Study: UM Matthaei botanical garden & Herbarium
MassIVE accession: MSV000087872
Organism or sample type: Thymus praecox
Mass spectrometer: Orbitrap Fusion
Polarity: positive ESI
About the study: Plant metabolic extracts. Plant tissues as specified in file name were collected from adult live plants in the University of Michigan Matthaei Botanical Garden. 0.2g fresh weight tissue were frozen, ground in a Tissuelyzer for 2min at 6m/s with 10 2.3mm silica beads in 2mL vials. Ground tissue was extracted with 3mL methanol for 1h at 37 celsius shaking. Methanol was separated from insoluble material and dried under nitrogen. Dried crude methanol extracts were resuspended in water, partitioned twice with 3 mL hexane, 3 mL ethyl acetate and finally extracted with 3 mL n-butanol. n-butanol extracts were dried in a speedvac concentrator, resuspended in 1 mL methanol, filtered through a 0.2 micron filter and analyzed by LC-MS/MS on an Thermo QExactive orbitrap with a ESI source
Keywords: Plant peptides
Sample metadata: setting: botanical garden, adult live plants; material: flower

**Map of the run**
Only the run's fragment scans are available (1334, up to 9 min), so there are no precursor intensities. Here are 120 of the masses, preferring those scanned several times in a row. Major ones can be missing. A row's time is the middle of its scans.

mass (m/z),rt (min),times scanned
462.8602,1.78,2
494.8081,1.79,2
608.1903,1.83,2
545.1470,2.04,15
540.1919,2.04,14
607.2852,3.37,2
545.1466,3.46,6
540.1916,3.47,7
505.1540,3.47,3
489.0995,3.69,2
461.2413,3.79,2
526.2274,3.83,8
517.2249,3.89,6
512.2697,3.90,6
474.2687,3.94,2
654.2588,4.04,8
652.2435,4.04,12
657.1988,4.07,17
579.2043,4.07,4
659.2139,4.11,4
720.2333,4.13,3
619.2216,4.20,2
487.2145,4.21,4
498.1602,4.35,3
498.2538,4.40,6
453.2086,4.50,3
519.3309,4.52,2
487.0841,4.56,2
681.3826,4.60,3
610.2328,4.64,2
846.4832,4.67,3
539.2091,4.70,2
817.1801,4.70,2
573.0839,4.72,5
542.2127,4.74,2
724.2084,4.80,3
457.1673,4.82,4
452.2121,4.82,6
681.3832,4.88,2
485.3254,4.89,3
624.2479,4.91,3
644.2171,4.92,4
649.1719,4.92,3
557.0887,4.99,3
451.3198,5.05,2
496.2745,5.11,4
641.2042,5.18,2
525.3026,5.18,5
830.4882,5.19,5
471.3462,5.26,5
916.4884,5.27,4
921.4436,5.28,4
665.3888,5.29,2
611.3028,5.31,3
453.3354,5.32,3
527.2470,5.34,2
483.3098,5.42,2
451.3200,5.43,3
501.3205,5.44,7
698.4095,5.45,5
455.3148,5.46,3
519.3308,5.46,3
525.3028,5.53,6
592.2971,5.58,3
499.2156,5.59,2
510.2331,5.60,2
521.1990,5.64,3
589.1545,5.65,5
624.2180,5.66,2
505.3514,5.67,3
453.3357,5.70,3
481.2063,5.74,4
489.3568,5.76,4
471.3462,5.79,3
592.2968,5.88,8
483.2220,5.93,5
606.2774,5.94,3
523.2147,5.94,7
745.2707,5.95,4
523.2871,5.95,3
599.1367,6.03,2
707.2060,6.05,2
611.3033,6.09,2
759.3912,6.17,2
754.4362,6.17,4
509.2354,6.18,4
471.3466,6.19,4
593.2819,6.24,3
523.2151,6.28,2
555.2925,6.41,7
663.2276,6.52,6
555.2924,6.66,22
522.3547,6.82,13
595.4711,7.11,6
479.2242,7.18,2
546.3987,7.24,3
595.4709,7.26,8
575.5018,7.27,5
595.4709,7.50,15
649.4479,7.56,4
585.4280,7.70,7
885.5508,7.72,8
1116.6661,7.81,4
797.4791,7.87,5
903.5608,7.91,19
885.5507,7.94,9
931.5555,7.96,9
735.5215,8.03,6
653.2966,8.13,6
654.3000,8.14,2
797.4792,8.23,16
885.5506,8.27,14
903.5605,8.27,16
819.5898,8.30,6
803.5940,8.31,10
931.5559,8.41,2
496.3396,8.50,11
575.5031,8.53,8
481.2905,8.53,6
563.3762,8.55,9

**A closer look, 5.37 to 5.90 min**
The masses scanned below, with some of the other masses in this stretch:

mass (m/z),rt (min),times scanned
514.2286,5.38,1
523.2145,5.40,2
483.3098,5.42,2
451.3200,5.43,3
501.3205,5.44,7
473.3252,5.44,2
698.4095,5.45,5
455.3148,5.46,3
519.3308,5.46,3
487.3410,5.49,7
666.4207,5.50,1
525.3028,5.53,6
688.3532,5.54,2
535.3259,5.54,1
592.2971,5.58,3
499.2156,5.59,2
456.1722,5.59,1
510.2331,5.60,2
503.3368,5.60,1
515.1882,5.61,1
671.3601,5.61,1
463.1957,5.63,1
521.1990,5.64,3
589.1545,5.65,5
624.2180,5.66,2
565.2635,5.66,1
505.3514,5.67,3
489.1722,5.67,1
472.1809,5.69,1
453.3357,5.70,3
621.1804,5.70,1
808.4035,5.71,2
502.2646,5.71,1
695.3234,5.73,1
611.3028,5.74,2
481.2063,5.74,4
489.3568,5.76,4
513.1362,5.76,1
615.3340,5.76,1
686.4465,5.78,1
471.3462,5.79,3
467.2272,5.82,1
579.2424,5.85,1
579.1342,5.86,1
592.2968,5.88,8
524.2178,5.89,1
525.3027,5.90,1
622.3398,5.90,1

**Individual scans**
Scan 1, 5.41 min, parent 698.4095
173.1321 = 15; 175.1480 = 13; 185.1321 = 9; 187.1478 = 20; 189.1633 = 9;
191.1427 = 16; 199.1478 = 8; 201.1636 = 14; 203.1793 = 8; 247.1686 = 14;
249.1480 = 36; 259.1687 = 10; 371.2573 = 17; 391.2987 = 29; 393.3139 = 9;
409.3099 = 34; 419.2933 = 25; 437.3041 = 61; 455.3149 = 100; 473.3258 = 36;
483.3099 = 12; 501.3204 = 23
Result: Ion C36H60NO12+, likely [M+NH4]+ of C36H56O12; structure open. Estimated probability 1.00. Class: Prenol lipids.
Ranked candidates for C36H56O12 [M+NH4]+: Suavissimoside R1, CC1CCC2(C(=O)OC3OC(CO)C(O)C(O)C3O)CCC3(C)C(=CCC4C5(C)CC(O)C(O)C(C)(C(=O)O)C5CCC43C)C2C1(C)O (9%); CC1(C)CCC2(C(=O)OC3OC(CO)C(O)C(O)C3O)CCC3(C)C(=CCC4C5(C)CC(O)C(O)C(C)(OC=O)C5CCC43C)C2C1O (4%); something else (87%)
Annotated peaks: 173.1321 C13H17+; 175.1480 C13H19+; 185.1321 C14H17+; 187.1478 C14H19+; 189.1633 C14H21+; 191.1427 C13H19O+; 199.1478 C15H19+; 201.1636 C15H21+; 203.1793 C15H23+; 247.1686 C16H23O2+; 249.1480 C15H21O3+; 259.1687 C17H23O2+; 371.2573 C24H35O3+; 393.3139 C28H41O+; 409.3099 C28H41O2+; 455.3149 C29H43O4+; 473.3258 C29H45O5+; 501.3204 C30H45O6+

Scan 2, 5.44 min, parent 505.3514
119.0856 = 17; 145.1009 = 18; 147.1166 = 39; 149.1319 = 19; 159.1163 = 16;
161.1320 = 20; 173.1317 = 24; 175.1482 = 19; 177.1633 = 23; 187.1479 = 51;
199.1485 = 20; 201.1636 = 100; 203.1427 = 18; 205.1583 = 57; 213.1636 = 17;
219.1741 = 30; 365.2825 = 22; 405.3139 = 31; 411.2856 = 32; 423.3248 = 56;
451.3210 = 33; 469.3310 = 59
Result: Ion C30H49O6+, likely [M+H]+ of C30H48O6; structure open. Estimated probability 0.98. Class: Prenol lipids.
Ranked candidates for C30H48O6 [M+H]+: Myrianthic acid, CC1CCC2(C(=O)O)CCC3(C)C(=CCC4C5(C)CC(O)C(O)C(C)(CO)C5CCC43C)C2C1(C)O (15%); Arjungenin, CC1(C)CCC2(C(=O)O)CCC3(C)C(=CCC4C5(C)CC(O)C(O)C(C)(CO)C5CCC43C)C2C1O (10%); 1,2,3,19-Tetrahydroxyurs-12-en-28-oic acid, CC1CCC2(C(=O)O)CCC3(C)C(=CCC4C5(C)C(O)C(O)C(O)C(C)(C)C5CCC43C)C2C1(C)O (4%); something else (71%)
Annotated peaks: 119.0856 C9H11+; 145.1009 C11H13+; 147.1166 C11H15+; 149.1319 C11H17+; 159.1163 C12H15+; 161.1320 C12H17+; 173.1317 C13H17+; 175.1482 C13H19+; 177.1633 C13H21+; 187.1479 C14H19+; 199.1485 C15H19+; 201.1636 C15H21+; 203.1427 C14H19O+; 205.1583 C14H21O+; 213.1636 C16H21+; 219.1741 C15H23O+; 405.3139 C29H41O+; 423.3248 C29H43O2+; 451.3210 C30H43O3+ (3 H2O lost); 469.3310 C30H45O4+ (2 H2O lost)

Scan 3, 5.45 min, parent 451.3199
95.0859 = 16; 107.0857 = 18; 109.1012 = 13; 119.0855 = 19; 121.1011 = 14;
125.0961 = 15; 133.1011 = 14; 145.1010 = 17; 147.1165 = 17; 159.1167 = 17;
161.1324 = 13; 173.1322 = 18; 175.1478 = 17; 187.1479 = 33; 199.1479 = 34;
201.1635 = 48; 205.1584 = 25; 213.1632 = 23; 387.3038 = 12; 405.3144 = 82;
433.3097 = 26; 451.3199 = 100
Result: Composition C30H43O3+; not identified further. Estimated probability 1.00. Class: Prenol lipids.
Annotated peaks: 95.0859 C7H11+; 107.0857 C8H11+; 109.1012 C8H13+; 119.0855 C9H11+; 121.1011 C9H13+; 125.0961 C8H13O+; 133.1011 C10H13+; 145.1010 C11H13+; 147.1165 C11H15+; 159.1167 C12H15+; 161.1324 C12H17+; 173.1322 C13H17+; 175.1478 C13H19+; 187.1479 C14H19+; 199.1479 C15H19+; 201.1635 C15H21+; 205.1584 C14H21O+; 213.1632 C16H21+; 387.3038 C29H39+ (CH2O2 + H2O lost); 405.3144 C29H41O+ (CH2O2 lost); 433.3097 C30H41O2+ (H2O lost); 451.3199 precursor

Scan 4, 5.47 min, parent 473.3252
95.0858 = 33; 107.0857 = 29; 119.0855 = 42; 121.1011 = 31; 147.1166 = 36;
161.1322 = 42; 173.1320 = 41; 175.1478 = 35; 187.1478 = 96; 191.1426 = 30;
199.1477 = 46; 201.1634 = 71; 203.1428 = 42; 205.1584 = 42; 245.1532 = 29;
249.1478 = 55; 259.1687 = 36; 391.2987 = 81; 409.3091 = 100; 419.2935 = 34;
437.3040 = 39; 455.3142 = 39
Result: Composition C29H45O5+; not identified further. Estimated probability 1.00.
Annotated peaks: 95.0858 C7H11+; 107.0857 C8H11+; 119.0855 C9H11+; 121.1011 C9H13+; 147.1166 C11H15+; 161.1322 C12H17+; 173.1320 C13H17+; 175.1478 C13H19+; 187.1478 C14H19+; 191.1426 C13H19O+; 199.1477 C15H19+; 201.1634 C15H21+; 203.1428 C14H19O+; 205.1584 C14H21O+; 245.1532 C16H21O2+; 249.1478 C15H21O3+; 259.1687 C17H23O2+; 391.2987 C28H39O+; 409.3091 C28H41O2+ (CH2O2 + H2O lost); 419.2935 C29H39O2+ (3 H2O lost); 437.3040 C29H41O3+ (2 H2O lost); 455.3142 C29H43O4+ (H2O lost)

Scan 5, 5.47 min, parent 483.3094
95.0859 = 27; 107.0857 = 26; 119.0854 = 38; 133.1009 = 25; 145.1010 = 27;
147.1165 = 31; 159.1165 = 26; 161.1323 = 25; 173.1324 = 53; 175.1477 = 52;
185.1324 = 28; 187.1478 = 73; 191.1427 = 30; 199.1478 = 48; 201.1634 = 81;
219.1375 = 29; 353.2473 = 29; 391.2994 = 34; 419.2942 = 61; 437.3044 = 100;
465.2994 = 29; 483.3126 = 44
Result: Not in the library, but it fragments like Dysolenticin B (CC(C)=CC1C=C(C2CCC3(C)C4=CCC5C(C)(C)C(=O)CCC5(C)C4CCC23C)C(=O)O1) offset by +31.9898 = +O2. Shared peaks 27, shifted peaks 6. That gives C30H42O5 ([M+H]+). Treat the relationship as a lead only.
Annotated peaks: 107.0857 C8H11+; 119.0854 C9H11+; 133.1009 C10H13+; 145.1010 C11H13+; 147.1165 C11H15+; 159.1165 C12H15+; 161.1323 C12H17+; 173.1324 C13H17+; 175.1477 C13H19+; 185.1324 C14H17+; 187.1478 C14H19+; 199.1478 C15H19+; 201.1634 C15H21+; 219.1375 C14H19O2+; 353.2473 C24H33O2+; 419.2942 C29H39O2+ (CH2O2 + H2O lost); 437.3044 C29H41O3+ (CH2O2 lost); 465.2994 C30H41O4+ (H2O lost); 483.3126 precursor

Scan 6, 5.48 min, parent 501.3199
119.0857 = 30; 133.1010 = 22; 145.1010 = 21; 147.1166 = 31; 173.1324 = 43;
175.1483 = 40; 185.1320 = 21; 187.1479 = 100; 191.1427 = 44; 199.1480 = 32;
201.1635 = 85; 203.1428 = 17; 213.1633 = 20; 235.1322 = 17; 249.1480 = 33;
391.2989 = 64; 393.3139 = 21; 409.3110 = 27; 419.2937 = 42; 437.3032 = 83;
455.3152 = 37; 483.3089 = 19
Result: Composition C30H45O6+; not identified further. Estimated probability 1.00.
Annotated peaks: 119.0857 C9H11+; 133.1010 C10H13+; 145.1010 C11H13+; 147.1166 C11H15+; 173.1324 C13H17+; 175.1483 C13H19+; 185.1320 C14H17+; 187.1479 C14H19+; 191.1427 C13H19O+; 199.1480 C15H19+; 201.1635 C15H21+; 203.1428 C14H19O+; 213.1633 C16H21+; 235.1322 C14H19O3+; 249.1480 C15H21O3+; 391.2989 C28H39O+; 393.3139 C28H41O+; 409.3110 C28H41O2+ (C2H4O4 lost); 419.2937 C29H39O2+; 437.3032 C29H41O3+ (CH2O2 + H2O lost); 455.3152 C29H43O4+ (CH2O2 lost); 483.3089 C30H43O5+ (H2O lost)

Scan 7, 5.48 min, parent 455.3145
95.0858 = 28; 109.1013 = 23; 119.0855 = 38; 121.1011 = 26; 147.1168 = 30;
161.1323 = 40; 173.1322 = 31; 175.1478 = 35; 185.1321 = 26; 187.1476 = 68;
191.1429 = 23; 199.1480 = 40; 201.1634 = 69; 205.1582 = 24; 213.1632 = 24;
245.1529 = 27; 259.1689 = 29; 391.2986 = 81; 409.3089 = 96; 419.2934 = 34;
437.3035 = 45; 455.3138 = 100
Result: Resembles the [M+H]+ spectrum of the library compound (C=C(C)C1CCC2(C(=O)O)CCC3(C)C(CCC4C5(C)CCC(=O)C(C)(C)C5C(O)CC43C)C12, m/z 471.3469); the precursor differs by -CH4. 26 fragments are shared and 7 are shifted. Ion C29H43O4+, neutral C29H42O4. The formula is firmer than the structure.
Annotated peaks: 95.0858 C7H11+; 109.1013 C8H13+; 119.0855 C9H11+; 121.1011 C9H13+; 147.1168 C11H15+; 161.1323 C12H17+; 173.1322 C13H17+; 175.1478 C13H19+; 185.1321 C14H17+; 187.1476 C14H19+; 199.1480 C15H19+; 201.1634 C15H21+; 205.1582 C14H21O+; 213.1632 C16H21+; 391.2986 C28H39O+ (CH2O2 + H2O lost); 419.2934 C29H39O2+ (2 H2O lost); 437.3035 C29H41O3+ (H2O lost); 455.3138 precursor

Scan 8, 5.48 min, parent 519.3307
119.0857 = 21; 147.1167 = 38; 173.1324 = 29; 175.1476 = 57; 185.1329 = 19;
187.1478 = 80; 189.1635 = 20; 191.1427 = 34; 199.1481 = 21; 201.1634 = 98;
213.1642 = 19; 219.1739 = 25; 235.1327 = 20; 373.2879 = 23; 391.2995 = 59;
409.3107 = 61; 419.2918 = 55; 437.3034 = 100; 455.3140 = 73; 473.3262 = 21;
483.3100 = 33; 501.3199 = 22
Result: [M+H]+ of C30H46O7; probably CC1(C)CCC2(C(=O)O)CCC3(C)C(=CCC4C5(C)CC(O)C(O)C(C)(C(=O)O)C5CCC43C)C2C1O or a near isomer. Estimated probability 0.71. Class: Prenol lipids.
Annotated peaks: 119.0857 C9H11+; 147.1167 C11H15+; 173.1324 C13H17+; 175.1476 C13H19+; 185.1329 C14H17+; 187.1478 C14H19+; 189.1635 C14H21+; 191.1427 C13H19O+; 199.1481 C15H19+; 201.1634 C15H21+; 213.1642 C16H21+; 219.1739 C15H23O+; 235.1327 C14H19O3+; 373.2879 C28H37+; 391.2995 C28H39O+; 409.3107 C28H41O2+; 437.3034 C29H41O3+; 455.3140 C29H43O4+ (CH2O2 + H2O lost); 473.3262 C29H45O5+ (CH2O2 lost); 483.3100 C30H43O5+ (2 H2O lost); 501.3199 C30H45O6+ (H2O lost)

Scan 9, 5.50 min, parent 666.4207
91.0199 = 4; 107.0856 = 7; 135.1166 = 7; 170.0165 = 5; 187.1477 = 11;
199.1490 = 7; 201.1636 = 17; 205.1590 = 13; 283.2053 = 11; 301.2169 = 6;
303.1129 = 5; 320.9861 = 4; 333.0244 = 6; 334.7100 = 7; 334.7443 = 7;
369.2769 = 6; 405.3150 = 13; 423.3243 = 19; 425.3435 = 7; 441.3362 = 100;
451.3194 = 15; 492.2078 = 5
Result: Ion C36H60NO10+, likely [M+NH4]+ of C36H56O10; structure open. Estimated probability 0.96. Class: Prenol lipids.
Annotated peaks: 107.0856 C8H11+; 135.1166 C10H15+; 187.1477 C14H19+; 201.1636 C15H21+; 205.1590 C14H21O+; 283.2053 C20H27O+; 301.2169 C20H29O2+; 369.2769 C25H37O2+; 423.3243 C29H43O2+; 441.3362 C29H45O3+

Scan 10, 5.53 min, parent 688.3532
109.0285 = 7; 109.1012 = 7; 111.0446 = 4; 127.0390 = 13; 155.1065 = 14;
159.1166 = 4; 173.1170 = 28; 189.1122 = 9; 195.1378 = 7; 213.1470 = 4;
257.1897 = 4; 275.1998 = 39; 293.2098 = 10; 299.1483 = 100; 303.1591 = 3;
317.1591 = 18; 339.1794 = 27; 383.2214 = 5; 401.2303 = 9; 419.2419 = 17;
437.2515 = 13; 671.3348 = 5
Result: Candidate ion formulas, none certain: C33H54NO14+ 0.64. The first would be C33H50O14 as [M+NH4]+. Under C33H54NO14+: fragments: 437.2515 C24H37O7+, 419.2419 C24H35O6+, 401.2303 C24H33O5+, 339.1794 C18H27O6+, 317.1591 C15H25O7+, 299.1483 C15H23O6+, 293.2098 C18H29O3+, 275.1998 C18H27O2+, 257.1897 C18H25O+, 195.1378 C12H19O2+, 189.1122 C9H17O4+, 173.1170 C9H17O3+, 155.1065 C9H15O2+, 127.0390 C6H7O3+, 109.1012 C8H13+, 109.0285 C6H5O2+.

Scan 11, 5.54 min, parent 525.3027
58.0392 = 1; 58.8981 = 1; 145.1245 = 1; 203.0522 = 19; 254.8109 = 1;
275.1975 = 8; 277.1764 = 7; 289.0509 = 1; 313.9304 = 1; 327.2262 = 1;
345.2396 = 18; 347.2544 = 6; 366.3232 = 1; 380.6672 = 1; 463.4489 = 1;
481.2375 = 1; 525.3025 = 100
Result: Ion C26H46NaO9+, likely [M+Na]+ of C26H46O9; structure open. Estimated probability 0.98. Class: Prenol lipids.
Annotated peaks: 203.0522 C6H12NaO6+; 275.1975 C16H28NaO2+; 277.1764 C15H26NaO3+; 345.2396 C20H34NaO3+; 347.2544 C20H36NaO3+; 525.3025 precursor

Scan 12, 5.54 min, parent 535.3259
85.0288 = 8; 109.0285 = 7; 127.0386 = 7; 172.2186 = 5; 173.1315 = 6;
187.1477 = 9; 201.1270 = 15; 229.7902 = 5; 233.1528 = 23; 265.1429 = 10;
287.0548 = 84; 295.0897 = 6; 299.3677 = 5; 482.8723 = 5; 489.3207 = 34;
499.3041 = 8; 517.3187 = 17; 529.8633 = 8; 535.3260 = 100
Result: Ion formula probably C30H47O8+. Estimated probability 0.81.
Annotated peaks: 85.0288 C4H5O2+; 109.0285 C6H5O2+; 127.0386 C6H7O3+; 173.1315 C13H17+; 187.1477 C14H19+; 201.1270 C14H17O+; 233.1528 C15H21O2+; 265.1429 C15H21O4+; 287.0548 C15H11O6+; 489.3207 C29H45O6+ (CH2O2 lost); 499.3041 C30H43O6+ (2 H2O lost); 535.3260 precursor

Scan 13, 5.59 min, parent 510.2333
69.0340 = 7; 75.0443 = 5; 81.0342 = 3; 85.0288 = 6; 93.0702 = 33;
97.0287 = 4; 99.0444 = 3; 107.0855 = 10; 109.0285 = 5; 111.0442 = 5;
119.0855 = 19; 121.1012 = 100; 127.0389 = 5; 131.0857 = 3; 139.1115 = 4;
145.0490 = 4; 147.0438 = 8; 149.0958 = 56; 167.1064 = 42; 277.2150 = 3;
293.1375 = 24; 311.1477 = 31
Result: Ion C25H36NO10+, likely [M+NH4]+ of C25H32O10; structure open. Estimated probability 0.98.
Annotated peaks: 69.0340 C4H5O+; 75.0443 C3H7O2+; 85.0288 C4H5O2+; 93.0702 C7H9+; 107.0855 C8H11+; 109.0285 C6H5O2+; 111.0442 C6H7O2+; 119.0855 C9H11+; 121.1012 C9H13+; 127.0389 C6H7O3+; 147.0438 C9H7O2+; 149.0958 C10H13O+; 167.1064 C10H15O2+; 293.1375 C16H21O5+; 311.1477 C16H23O6+

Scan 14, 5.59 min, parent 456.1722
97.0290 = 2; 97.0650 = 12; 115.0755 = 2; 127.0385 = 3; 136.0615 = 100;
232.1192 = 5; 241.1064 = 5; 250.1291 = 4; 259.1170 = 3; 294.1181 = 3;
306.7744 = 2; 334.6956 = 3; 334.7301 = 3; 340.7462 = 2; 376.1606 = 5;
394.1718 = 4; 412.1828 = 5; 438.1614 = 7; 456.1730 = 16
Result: Small ions: 97.0650 C6H9O+.

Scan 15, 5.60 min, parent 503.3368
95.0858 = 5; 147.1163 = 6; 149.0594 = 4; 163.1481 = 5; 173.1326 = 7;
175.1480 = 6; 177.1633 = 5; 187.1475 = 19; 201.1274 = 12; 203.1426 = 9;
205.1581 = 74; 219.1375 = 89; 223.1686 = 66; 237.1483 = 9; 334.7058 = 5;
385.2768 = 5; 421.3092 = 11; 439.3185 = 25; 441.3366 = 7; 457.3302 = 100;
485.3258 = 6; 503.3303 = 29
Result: Composition C30H47O6+; not identified further. Estimated probability 0.93.
Annotated peaks: 95.0858 C7H11+; 147.1163 C11H15+; 149.0594 C9H9O2+; 163.1481 C12H19+; 173.1326 C13H17+; 175.1480 C13H19+; 177.1633 C13H21+; 187.1475 C14H19+; 201.1274 C14H17O+; 203.1426 C14H19O+; 205.1581 C14H21O+; 219.1375 C14H19O2+; 223.1686 C14H23O2+; 237.1483 C14H21O3+; 421.3092 C29H41O2+; 439.3185 C29H43O3+ (CH2O2 + H2O lost); 441.3366 C29H45O3+ (CH2O3 lost); 457.3302 C29H45O4+ (CH2O2 lost); 485.3258 C30H45O5+ (H2O lost); 503.3303 precursor

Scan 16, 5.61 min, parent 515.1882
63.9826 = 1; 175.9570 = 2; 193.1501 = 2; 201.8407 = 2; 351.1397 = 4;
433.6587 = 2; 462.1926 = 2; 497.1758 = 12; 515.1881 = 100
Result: Elutes with scan 13, and the two masses fit one molecule, C25H32O10, as [M+NH4]+ there and [M+Na]+ here. That would make the ion C25H32NaO10+.
Annotated peaks: 351.1397 C16H24NaO7+; 497.1758 C25H30NaO9+ (H2O lost); 515.1881 precursor

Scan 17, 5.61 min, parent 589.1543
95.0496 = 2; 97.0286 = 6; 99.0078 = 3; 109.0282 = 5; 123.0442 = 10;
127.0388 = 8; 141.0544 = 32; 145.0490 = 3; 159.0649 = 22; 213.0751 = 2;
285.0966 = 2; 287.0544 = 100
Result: Ion formula probably C28H29O14+. Estimated probability 0.76.
Annotated peaks: 97.0286 C5H5O2+; 109.0282 C6H5O2+; 123.0442 C7H7O2+; 127.0388 C6H7O3+; 141.0544 C7H9O3+; 159.0649 C7H11O4+; 287.0544 C15H11O6+

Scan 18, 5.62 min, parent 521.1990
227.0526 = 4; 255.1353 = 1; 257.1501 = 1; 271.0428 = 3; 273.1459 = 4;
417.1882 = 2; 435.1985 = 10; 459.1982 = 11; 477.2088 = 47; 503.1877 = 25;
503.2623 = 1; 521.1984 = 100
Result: Ion C24H34NaO11+, likely [M+Na]+ of C24H34O11; structure open. Estimated probability 0.94. Class: Prenol lipids.
Annotated peaks: 227.0526 C8H12NaO6+; 271.0428 C9H12NaO8+; 273.1459 C15H22NaO3+; 417.1882 C21H30NaO7+; 435.1985 C21H32NaO8+ (C3H2O3 lost); 459.1982 C23H32NaO8+ (CH2O3 lost); 477.2088 C23H34NaO9+ (CO2 lost); 503.1877 C24H32NaO10+ (H2O lost); 521.1984 precursor

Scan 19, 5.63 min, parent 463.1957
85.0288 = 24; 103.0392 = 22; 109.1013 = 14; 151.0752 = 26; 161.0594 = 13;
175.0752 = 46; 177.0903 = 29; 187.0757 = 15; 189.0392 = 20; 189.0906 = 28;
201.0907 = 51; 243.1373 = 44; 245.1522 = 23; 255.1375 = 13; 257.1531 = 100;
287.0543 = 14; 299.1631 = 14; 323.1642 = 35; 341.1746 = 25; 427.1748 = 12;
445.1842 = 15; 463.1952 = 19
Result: Ion formula probably C24H31O9+. Estimated probability 0.78.
Annotated peaks: 85.0288 C4H5O2+; 103.0392 C4H7O3+; 109.1013 C8H13+; 151.0752 C9H11O2+; 161.0594 C10H9O2+; 175.0752 C11H11O2+; 177.0903 C11H13O2+; 187.0757 C12H11O2+; 189.0392 C7H9O6+; 189.0906 C12H13O2+; 201.0907 C13H13O2+; 243.1373 C16H19O2+; 245.1522 C16H21O2+; 255.1375 C17H19O2+; 257.1531 C17H21O2+; 287.0543 C15H11O6+; 299.1631 C19H23O3+; 323.1642 C21H23O3+; 341.1746 C21H25O4+; 427.1748 C24H27O7+ (2 H2O lost); 445.1842 C24H29O8+ (H2O lost); 463.1952 precursor

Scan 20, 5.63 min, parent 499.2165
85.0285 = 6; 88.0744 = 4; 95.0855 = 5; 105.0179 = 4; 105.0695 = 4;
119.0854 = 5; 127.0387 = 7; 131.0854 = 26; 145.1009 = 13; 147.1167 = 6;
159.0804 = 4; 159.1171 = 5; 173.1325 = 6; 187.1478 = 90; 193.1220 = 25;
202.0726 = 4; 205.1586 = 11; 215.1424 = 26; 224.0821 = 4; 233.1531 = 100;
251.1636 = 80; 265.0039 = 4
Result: Appears at about the same time as scan 18, and the two masses fit one molecule, C24H34O11, as [M+Na]+ there and [M+H]+ here. So this ion is probably C24H35O11+.
Annotated peaks: 85.0285 C4H5O2+; 95.0855 C7H11+; 119.0854 C9H11+; 127.0387 C6H7O3+; 131.0854 C10H11+; 145.1009 C11H13+; 147.1167 C11H15+; 159.1171 C12H15+; 173.1325 C13H17+; 187.1478 C14H19+; 193.1220 C12H17O2+; 205.1586 C14H21O+; 215.1424 C15H19O+; 233.1531 C15H21O2+; 251.1636 C15H23O3+

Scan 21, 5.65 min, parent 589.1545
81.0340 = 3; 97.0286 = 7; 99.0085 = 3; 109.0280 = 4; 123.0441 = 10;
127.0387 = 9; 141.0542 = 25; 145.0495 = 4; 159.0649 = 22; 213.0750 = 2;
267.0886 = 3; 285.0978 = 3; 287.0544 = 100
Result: Ion formula probably C28H29O14+. Estimated probability 0.76.
Annotated peaks: 97.0286 C5H5O2+; 123.0441 C7H7O2+; 127.0387 C6H7O3+; 141.0542 C7H9O3+; 159.0649 C7H11O4+; 287.0544 C15H11O6+

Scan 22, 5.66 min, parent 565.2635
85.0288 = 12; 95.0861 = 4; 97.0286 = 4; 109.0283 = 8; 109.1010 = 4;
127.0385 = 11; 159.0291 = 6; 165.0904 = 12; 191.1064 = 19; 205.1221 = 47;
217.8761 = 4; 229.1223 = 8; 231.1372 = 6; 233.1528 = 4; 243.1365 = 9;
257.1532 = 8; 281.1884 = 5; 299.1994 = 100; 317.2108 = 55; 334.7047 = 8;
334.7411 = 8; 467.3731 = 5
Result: Ion C29H41O11+, likely [M+H]+ of C29H40O11; structure open. Estimated probability 0.88. Class: Prenol lipids.
Annotated peaks: 85.0288 C4H5O2+; 97.0286 C5H5O2+; 109.0283 C6H5O2+; 109.1010 C8H13+; 127.0385 C6H7O3+; 159.0291 C6H7O5+; 165.0904 C10H13O2+; 191.1064 C12H15O2+; 205.1221 C13H17O2+; 229.1223 C15H17O2+; 231.1372 C15H19O2+; 233.1528 C15H21O2+; 243.1365 C16H19O2+; 257.1532 C17H21O2+; 281.1884 C20H25O+; 299.1994 C20H27O2+; 317.2108 C20H29O3+

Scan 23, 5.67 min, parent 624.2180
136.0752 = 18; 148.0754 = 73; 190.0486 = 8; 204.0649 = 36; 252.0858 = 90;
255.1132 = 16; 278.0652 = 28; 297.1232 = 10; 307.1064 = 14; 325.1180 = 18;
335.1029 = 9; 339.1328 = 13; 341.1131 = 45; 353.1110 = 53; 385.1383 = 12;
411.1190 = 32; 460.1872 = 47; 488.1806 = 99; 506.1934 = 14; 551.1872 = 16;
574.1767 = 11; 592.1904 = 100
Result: Ion C31H34N3O11+, likely [M+H]+ of C31H33N3O11; structure open. Estimated probability 0.97.
Annotated peaks: 136.0752 C8H10NO+; 148.0754 C9H10NO+; 204.0649 C11H10NO3+; 252.0858 C12H14NO5+; 255.1132 C15H15N2O2+; 278.0652 C13H12NO6+; 297.1232 C17H17N2O3+; 307.1064 C18H15N2O3+; 325.1180 C18H17N2O4+; 335.1029 C19H15N2O4+; 339.1328 C19H19N2O4+; 341.1131 C18H17N2O5+; 385.1383 C20H21N2O6+; 411.1190 C21H19N2O7+; 460.1872 C26H26N3O5+; 488.1806 C27H26N3O6+; 506.1934 C27H28N3O7+; 551.1872 C28H29N3O9+•; 592.1904 C30H30N3O10+ (CH4O lost)

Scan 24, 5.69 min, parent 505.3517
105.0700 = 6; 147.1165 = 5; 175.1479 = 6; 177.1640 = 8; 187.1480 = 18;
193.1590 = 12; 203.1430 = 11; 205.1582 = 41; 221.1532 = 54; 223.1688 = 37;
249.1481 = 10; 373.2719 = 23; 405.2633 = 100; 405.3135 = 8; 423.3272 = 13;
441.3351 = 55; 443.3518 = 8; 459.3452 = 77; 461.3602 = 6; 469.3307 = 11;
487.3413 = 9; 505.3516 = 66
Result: Ion C30H49O6+, likely [M+H]+ of C30H48O6; structure open. Estimated probability 0.86.
Annotated peaks: 105.0700 C8H9+; 147.1165 C11H15+; 175.1479 C13H19+; 177.1640 C13H21+; 187.1480 C14H19+; 193.1590 C13H21O+; 203.1430 C14H19O+; 205.1582 C14H21O+; 221.1532 C14H21O2+; 223.1688 C14H23O2+; 249.1481 C15H21O3+; 373.2719 C24H37O3+; 405.2633 C24H37O5+; 405.3135 C29H41O+; 423.3272 C29H43O2+; 441.3351 C29H45O3+ (CH2O2 + H2O lost); 443.3518 C29H47O3+ (CH2O3 lost); 459.3452 C29H47O4+ (CH2O2 lost); 461.3602 C29H49O4+ (CO2 lost); 469.3307 C30H45O4+ (2 H2O lost); 487.3413 C30H47O5+ (H2O lost); 505.3516 precursor

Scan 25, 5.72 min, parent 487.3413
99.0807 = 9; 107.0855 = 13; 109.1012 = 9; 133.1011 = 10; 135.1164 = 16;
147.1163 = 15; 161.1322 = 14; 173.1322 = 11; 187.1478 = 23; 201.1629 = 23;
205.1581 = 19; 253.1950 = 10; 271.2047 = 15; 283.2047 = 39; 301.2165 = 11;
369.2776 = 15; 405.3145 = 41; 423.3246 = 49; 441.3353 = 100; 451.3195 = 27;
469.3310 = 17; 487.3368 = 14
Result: Ion C30H47O5+, likely [M+H]+ of C30H46O5; structure open. Estimated probability 0.94.
Annotated peaks: 99.0807 C6H11O+; 107.0855 C8H11+; 109.1012 C8H13+; 133.1011 C10H13+; 135.1164 C10H15+; 147.1163 C11H15+; 161.1322 C12H17+; 173.1322 C13H17+; 187.1478 C14H19+; 201.1629 C15H21+; 205.1581 C14H21O+; 253.1950 C19H25+; 271.2047 C19H27O+; 283.2047 C20H27O+; 301.2165 C20H29O2+; 369.2776 C25H37O2+; 405.3145 C29H41O+; 423.3246 C29H43O2+ (CH2O2 + H2O lost); 441.3353 C29H45O3+ (CH2O2 lost); 451.3195 C30H43O3+ (2 H2O lost); 469.3310 C30H45O4+ (H2O lost); 487.3368 precursor

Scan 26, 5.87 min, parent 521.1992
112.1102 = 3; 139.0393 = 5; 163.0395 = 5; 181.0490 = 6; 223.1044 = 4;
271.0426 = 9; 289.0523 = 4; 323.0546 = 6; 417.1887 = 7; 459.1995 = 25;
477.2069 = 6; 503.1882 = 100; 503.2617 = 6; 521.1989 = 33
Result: Ion C24H34NaO11+, likely [M+Na]+ of C24H34O11; structure open. Estimated probability 0.95. Class: Prenol lipids.
Annotated peaks: 139.0393 C7H7O3+; 163.0395 C9H7O3+; 181.0490 C9H9O4+; 271.0426 C9H12NaO8+; 459.1995 C23H32NaO8+ (CH2O3 lost); 477.2069 C23H34NaO9+ (CO2 lost); 503.1882 C24H32NaO10+ (H2O lost); 521.1989 precursor

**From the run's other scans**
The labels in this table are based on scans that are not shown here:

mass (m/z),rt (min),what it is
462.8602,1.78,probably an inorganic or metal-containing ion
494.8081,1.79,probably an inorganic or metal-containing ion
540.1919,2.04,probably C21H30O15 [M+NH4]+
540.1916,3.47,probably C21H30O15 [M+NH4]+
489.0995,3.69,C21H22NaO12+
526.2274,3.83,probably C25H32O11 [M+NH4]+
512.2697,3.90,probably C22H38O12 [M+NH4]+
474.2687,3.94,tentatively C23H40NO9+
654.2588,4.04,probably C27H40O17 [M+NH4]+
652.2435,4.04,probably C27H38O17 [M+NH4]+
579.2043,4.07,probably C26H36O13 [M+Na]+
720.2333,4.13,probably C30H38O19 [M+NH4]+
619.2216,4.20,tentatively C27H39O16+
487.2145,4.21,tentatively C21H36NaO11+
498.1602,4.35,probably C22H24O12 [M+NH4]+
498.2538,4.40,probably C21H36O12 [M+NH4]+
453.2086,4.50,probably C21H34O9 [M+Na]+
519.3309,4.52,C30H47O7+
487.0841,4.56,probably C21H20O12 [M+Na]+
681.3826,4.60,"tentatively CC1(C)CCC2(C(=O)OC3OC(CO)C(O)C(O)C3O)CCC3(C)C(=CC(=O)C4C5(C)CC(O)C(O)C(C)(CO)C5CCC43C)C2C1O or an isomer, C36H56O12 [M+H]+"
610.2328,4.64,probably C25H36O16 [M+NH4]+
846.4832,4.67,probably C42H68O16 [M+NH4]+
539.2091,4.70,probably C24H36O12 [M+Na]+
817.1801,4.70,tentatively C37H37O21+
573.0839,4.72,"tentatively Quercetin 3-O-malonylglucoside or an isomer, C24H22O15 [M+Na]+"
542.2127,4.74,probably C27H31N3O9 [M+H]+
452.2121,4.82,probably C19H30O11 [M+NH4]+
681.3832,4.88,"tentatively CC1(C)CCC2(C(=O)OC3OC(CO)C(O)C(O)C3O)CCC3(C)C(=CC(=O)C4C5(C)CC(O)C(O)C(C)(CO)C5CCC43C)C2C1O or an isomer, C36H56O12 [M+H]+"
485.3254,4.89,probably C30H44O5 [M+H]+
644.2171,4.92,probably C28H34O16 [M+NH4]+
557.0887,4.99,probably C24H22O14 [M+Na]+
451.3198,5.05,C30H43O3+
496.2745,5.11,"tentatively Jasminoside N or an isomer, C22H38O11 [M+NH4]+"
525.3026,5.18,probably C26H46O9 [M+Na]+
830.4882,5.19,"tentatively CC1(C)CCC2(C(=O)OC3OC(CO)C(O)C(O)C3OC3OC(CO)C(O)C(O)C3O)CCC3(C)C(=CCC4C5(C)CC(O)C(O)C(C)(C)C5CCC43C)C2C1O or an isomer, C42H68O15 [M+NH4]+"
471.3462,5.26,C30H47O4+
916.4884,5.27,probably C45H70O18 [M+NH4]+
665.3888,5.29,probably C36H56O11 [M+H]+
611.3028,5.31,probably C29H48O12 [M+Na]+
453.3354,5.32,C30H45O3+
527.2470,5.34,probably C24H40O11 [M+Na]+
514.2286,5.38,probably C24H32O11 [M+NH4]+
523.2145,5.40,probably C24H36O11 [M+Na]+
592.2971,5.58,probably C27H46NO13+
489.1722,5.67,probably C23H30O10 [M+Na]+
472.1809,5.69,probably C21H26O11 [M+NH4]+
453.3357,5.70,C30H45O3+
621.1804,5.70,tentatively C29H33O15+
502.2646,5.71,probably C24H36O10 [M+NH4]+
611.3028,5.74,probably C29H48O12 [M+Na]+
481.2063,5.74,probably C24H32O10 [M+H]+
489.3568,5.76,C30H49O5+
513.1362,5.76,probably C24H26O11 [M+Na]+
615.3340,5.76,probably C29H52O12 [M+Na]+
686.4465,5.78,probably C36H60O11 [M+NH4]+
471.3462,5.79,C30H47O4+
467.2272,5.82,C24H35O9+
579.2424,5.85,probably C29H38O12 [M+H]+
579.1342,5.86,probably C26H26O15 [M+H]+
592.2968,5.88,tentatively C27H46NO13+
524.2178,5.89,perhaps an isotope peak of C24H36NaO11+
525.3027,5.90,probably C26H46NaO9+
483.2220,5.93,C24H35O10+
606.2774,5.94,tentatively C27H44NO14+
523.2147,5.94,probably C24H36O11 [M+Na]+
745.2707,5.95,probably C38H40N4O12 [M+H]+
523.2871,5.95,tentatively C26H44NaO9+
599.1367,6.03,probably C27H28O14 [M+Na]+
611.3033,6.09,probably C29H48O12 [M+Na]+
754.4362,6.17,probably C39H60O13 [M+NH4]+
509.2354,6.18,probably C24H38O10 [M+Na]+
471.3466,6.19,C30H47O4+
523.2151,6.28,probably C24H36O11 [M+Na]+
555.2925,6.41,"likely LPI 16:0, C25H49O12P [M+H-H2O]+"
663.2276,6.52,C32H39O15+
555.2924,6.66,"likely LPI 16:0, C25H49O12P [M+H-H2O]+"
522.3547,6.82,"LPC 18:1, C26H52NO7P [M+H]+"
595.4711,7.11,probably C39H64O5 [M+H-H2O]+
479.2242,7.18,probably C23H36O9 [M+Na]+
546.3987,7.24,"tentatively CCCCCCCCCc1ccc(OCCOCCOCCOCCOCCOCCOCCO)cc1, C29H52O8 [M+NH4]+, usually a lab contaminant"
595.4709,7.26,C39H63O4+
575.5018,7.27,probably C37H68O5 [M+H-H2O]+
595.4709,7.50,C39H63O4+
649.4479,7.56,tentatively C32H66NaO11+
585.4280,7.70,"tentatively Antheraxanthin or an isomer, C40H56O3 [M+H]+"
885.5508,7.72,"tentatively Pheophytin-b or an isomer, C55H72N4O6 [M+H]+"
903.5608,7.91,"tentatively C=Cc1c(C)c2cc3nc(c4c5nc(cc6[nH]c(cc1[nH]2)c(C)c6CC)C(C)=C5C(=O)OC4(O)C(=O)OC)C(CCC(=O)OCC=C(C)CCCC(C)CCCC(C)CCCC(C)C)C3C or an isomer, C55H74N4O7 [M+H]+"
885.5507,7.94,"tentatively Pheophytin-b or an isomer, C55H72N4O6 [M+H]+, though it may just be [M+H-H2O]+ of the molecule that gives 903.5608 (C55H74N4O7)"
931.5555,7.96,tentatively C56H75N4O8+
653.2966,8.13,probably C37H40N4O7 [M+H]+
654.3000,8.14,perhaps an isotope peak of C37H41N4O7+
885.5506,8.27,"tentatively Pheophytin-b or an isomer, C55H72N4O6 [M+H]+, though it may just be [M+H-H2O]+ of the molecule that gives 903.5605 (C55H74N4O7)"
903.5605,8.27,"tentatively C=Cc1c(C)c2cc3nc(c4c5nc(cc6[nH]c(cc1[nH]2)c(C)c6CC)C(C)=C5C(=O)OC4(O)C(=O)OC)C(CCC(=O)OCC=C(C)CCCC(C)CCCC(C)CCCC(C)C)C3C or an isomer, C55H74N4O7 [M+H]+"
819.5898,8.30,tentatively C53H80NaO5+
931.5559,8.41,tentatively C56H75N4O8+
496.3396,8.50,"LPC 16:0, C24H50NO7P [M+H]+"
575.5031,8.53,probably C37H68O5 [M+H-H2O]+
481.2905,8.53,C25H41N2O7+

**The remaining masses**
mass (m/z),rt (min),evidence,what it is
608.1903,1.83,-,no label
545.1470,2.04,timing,probably [M+Na]+ of the molecule that gives 540.1919 (C21H30O15)
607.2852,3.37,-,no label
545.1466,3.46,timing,probably [M+Na]+ of the molecule that gives 540.1916 (C21H30O15)
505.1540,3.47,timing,probably [M+H-H2O]+ of the molecule that gives 540.1916 (C21H30O15)
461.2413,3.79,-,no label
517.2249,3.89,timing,probably [M+Na]+ of the molecule that gives 512.2697 (C22H38O12)
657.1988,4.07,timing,probably [M+Na]+ of the molecule that gives 652.2435 (C27H38O17)
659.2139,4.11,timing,probably [M+Na]+ of the molecule that gives 654.2588 (C27H40O17)
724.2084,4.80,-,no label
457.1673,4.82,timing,probably [M+Na]+ of the molecule that gives 452.2121 (C19H30O11)
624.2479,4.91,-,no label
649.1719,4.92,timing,probably [M+Na]+ of the molecule that gives 644.2171 (C28H34O16)
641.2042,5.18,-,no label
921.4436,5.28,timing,probably [M+Na]+ of the molecule that gives 916.4884 (C45H70O18)
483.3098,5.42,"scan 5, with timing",probably [M+H-2H2O]+ of the molecule that gives 519.3308 (C30H46O7)
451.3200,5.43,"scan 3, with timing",probably [M+H-2H2O]+ of the molecule that gives 487.3410 (C30H46O5)
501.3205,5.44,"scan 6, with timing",probably [M+H-H2O]+ of the molecule that gives 519.3308 (C30H46O7)
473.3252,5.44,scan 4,C29H45O5+
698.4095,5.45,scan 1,probably C36H56O12 [M+NH4]+
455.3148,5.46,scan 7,probably C29H42O4 [M+H]+
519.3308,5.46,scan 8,"likely CC1(C)CCC2(C(=O)O)CCC3(C)C(=CCC4C5(C)CC(O)C(O)C(C)(C(=O)O)C5CCC43C)C2C1O or an isomer, C30H46O7 [M+H]+"
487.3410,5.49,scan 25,probably C30H46O5 [M+H]+
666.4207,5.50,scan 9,probably C36H56O10 [M+NH4]+
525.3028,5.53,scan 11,probably C26H46O9 [M+Na]+
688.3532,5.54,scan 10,no label
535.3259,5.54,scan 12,tentatively C30H47O8+
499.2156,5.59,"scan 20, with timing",probably [M+H]+ of the molecule that gives 521.1990 (C24H34O11)
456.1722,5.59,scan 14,no label
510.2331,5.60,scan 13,probably C25H32O10 [M+NH4]+
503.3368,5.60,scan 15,C30H47O6+
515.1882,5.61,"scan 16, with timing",probably [M+Na]+ of the molecule that gives 510.2331 (C25H32O10)
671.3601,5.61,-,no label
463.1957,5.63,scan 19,tentatively C24H31O9+
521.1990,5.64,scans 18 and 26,probably C24H34O11 [M+Na]+
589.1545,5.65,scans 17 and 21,tentatively C28H29O14+
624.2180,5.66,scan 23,probably C31H33N3O11 [M+H]+
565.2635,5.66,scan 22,probably C29H40O11 [M+H]+
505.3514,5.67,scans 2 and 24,probably C30H48O6 [M+H]+
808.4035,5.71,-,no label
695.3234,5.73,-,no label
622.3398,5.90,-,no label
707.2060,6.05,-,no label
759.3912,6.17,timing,probably [M+Na]+ of the molecule that gives 754.4362 (C39H60O13)
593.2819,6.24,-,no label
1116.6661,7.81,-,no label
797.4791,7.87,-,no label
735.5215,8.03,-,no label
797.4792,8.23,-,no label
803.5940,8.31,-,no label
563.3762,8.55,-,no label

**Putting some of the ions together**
- At 2.04 min, 2 masses probably come from one molecule, C21H30O15: 540.1919 [M+NH4]+ and 545.1470 [M+Na]+.
- At 3.47 min, 3 masses probably come from one molecule, C21H30O15: 540.1916 [M+NH4]+, 545.1466 [M+Na]+ and 505.1540 [M+H-H2O]+.
- At 3.90 min, 2 masses probably come from one molecule, C22H38O12: 512.2697 [M+NH4]+ and 517.2249 [M+Na]+.
- At 4.04 min, 2 masses probably come from one molecule, C27H40O17: 654.2588 [M+NH4]+ and 659.2139 [M+Na]+.
- At 4.04 min, 2 masses probably come from one molecule, C27H38O17: 652.2435 [M+NH4]+ and 657.1988 [M+Na]+.
- At 4.82 min, 2 masses probably come from one molecule, C19H30O11: 452.2121 [M+NH4]+ and 457.1673 [M+Na]+.
- At 4.92 min, 2 masses probably come from one molecule, C28H34O16: 644.2171 [M+NH4]+ and 649.1719 [M+Na]+.
- At 5.27 min, 2 masses probably come from one molecule, C45H70O18: 916.4884 [M+NH4]+ and 921.4436 [M+Na]+.
- At 5.46 min, 3 masses probably come from one molecule, likely CC1(C)CCC2(C(=O)O)CCC3(C)C(=CCC4C5(C)CC(O)C(O)C(C)(C(=O)O)C5CCC43C)C2C1O or an isomer (C30H46O7): 519.3308 [M+H]+, 501.3205 [M+H-H2O]+ and 483.3098 [M+H-2H2O]+.
- At 5.49 min, 2 masses probably come from one molecule, C30H46O5: 487.3410 [M+H]+ and 451.3200 [M+H-2H2O]+.
- At 5.60 min, 2 masses probably come from one molecule, C25H32O10: 510.2331 [M+NH4]+ and 515.1882 [M+Na]+.
- At 5.64 min, 2 masses probably come from one molecule, C24H34O11: 521.1990 [M+Na]+ and 499.2156 [M+H]+.
- At 6.17 min, 2 masses probably come from one molecule, C39H60O13: 754.4362 [M+NH4]+ and 759.3912 [M+Na]+.